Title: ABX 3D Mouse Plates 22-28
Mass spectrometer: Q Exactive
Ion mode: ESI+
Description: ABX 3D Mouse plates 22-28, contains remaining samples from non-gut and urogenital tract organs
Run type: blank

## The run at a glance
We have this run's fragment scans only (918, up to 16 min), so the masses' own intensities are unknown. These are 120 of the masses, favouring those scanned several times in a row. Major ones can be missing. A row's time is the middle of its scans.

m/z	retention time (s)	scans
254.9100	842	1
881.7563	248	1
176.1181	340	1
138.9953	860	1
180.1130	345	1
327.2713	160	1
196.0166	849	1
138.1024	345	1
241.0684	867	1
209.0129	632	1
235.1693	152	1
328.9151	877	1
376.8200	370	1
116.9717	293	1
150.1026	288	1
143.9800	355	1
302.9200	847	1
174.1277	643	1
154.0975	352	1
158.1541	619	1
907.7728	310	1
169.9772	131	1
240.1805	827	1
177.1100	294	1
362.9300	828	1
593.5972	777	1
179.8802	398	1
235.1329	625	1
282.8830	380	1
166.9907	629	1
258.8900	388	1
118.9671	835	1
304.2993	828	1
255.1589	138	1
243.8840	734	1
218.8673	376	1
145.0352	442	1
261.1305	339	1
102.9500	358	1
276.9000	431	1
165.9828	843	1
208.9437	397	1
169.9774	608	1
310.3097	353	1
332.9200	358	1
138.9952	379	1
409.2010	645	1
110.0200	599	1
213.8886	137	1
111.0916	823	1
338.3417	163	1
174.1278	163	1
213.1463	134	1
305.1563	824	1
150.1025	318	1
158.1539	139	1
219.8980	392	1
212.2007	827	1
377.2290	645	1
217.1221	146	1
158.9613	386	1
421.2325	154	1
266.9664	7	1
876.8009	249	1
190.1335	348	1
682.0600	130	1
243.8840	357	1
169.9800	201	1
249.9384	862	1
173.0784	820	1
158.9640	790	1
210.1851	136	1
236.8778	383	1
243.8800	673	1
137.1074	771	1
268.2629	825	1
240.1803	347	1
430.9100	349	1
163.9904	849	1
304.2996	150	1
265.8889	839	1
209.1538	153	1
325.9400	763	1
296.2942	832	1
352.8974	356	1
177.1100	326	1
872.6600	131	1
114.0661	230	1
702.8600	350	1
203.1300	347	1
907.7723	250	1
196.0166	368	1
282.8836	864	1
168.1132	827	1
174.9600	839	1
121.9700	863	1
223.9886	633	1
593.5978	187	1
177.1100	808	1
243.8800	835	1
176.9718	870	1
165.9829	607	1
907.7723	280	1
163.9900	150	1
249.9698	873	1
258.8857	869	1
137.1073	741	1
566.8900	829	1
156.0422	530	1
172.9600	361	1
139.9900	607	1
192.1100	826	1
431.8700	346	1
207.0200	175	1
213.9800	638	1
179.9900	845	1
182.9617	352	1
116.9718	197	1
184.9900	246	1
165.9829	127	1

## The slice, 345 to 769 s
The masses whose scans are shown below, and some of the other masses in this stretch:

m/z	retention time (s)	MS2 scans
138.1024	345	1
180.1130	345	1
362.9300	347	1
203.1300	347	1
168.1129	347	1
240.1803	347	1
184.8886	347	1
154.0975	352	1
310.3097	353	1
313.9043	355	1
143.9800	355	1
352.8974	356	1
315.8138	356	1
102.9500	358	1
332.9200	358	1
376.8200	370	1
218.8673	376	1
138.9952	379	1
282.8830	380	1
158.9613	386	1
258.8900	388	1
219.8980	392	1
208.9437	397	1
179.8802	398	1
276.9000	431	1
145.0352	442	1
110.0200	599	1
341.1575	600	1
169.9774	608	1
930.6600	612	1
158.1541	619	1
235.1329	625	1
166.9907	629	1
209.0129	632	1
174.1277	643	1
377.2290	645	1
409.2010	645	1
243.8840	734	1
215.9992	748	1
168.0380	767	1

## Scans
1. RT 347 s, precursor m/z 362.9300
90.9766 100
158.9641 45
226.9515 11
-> Likely salt cluster ion.

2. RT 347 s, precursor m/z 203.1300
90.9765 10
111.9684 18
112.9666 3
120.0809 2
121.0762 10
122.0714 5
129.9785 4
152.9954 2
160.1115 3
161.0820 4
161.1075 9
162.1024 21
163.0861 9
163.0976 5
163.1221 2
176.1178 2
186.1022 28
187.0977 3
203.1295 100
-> Ion formula probably C11H15N4+. A better scan would help confirm this.
Peaks: m/z 120.0809 C8H10N+ loss of C3H5N3; m/z 121.0762 C7H9N2+ loss of C4H6N2; m/z 122.0714 C6H8N3+ loss of C5H7N; m/z 161.0820 C8H9N4+ loss of C3H6; m/z 161.1075 C10H13N2+ loss of CH2N2; m/z 162.1024 C9H12N3+ loss of C2H3N; m/z 163.0976 C8H11N4+ loss of C3H4; m/z 163.1221 C10H15N2+ loss of CN2; m/z 176.1178 C10H14N3+ loss of HCN; m/z 186.1022 C11H12N3+ loss of NH3; m/z 187.0977 C10H11N4+ loss of CH4; m/z 203.1295 C11H15N4+ (precursor)

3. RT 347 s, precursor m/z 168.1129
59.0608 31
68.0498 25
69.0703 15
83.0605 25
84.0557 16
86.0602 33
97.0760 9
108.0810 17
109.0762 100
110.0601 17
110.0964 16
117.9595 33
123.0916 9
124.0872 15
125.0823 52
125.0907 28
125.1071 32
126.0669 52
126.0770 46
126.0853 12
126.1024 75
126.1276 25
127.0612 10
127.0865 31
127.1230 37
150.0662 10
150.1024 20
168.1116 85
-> Mass differences fit H2O to 150.1024, C2H2O to 126.1024, C3H6 to 126.0669, HNCO to 125.1071.

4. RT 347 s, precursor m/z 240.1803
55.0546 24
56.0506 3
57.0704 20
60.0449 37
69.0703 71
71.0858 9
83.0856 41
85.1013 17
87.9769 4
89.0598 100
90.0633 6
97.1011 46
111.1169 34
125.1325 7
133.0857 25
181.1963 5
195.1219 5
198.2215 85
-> Ion formula probably C10H26NO5+.
Peaks: m/z 55.0546 C4H7+; m/z 57.0704 C4H9+; m/z 69.0703 C5H9+; m/z 71.0858 C5H11+; m/z 83.0856 C6H11+; m/z 85.1013 C6H13+; m/z 89.0598 C4H9O2+; m/z 97.1011 C7H13+; m/z 111.1169 C8H15+; m/z 125.1325 C9H17+; m/z 195.1219 C8H19O5+ loss of C2H7N

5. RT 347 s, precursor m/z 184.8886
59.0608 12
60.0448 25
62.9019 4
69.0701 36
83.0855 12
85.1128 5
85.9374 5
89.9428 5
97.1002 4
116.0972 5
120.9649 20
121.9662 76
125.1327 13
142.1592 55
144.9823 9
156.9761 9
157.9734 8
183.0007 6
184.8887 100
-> No annotation.

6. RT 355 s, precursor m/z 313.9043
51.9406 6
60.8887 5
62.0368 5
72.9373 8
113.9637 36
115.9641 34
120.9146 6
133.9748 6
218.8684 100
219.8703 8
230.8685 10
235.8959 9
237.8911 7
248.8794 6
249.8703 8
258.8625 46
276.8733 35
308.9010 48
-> Likely inorganic or metal-containing ion.

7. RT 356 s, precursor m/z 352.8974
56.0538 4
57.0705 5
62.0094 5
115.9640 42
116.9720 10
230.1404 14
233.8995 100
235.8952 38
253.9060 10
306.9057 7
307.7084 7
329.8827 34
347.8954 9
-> Likely inorganic or metal-containing ion.

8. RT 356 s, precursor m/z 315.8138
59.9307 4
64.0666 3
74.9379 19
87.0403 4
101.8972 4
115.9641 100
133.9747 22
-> Likely inorganic or metal-containing ion.

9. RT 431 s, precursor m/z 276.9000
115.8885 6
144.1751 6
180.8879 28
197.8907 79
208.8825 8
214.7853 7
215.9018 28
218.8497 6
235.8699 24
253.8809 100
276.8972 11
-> Likely inorganic or metal-containing ion.

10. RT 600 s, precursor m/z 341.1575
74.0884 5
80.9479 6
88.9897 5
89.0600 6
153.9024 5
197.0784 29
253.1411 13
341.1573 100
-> Ion formula probably C15H26NaO7+.
Peaks: m/z 89.0600 C4H9O2+; m/z 197.0784 C8H14NaO4+ loss of C7H12O3; m/z 253.1411 C12H22NaO4+ loss of C3H4O3; m/z 341.1573 C15H26NaO7+ (precursor)

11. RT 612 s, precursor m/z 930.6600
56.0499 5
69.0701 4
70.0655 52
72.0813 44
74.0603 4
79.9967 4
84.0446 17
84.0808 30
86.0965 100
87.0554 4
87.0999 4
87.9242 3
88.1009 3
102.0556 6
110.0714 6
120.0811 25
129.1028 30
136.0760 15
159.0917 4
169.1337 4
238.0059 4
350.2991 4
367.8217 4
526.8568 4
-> Unknown.

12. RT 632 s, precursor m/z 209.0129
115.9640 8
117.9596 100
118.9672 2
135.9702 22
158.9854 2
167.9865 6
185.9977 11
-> Likely inorganic or metal-containing ion.

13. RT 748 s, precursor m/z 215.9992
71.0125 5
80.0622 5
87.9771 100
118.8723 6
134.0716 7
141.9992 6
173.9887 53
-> Mass differences fit C2H2O to 173.9887.

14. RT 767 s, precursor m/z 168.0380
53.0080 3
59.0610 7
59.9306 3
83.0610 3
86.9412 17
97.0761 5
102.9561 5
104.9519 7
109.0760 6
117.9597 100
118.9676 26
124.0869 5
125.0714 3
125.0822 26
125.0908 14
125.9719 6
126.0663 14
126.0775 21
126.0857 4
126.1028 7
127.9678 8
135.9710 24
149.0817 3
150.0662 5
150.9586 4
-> No annotation.

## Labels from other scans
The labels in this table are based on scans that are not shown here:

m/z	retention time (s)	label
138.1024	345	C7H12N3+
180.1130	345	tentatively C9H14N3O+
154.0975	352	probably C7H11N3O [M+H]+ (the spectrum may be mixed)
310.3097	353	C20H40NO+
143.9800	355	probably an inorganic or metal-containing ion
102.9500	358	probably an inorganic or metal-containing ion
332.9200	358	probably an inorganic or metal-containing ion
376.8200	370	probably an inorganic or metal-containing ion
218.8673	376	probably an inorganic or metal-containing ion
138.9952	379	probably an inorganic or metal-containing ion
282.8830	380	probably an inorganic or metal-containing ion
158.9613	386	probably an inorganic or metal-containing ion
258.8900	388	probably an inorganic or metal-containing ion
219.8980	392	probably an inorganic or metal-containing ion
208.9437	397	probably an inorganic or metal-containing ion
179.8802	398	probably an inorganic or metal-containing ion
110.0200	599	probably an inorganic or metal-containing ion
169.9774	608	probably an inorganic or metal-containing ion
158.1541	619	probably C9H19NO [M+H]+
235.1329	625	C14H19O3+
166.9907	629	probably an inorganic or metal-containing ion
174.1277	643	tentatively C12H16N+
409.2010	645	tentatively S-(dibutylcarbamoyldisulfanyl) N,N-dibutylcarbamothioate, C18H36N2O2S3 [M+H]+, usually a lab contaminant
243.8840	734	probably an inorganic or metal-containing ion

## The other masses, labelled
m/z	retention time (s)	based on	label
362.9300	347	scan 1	probably a salt cluster ion
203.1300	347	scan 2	tentatively C11H15N4+
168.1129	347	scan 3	not assigned
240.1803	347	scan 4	tentatively C10H26NO5+
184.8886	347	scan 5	not assigned
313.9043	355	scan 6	probably an inorganic or metal-containing ion
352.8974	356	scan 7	probably an inorganic or metal-containing ion
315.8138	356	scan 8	probably an inorganic or metal-containing ion
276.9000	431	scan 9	probably an inorganic or metal-containing ion
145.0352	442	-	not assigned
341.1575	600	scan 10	tentatively C15H26NaO7+
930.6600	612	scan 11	not assigned
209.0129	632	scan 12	probably an inorganic or metal-containing ion
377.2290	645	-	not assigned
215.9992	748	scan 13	not assigned
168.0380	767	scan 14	not assigned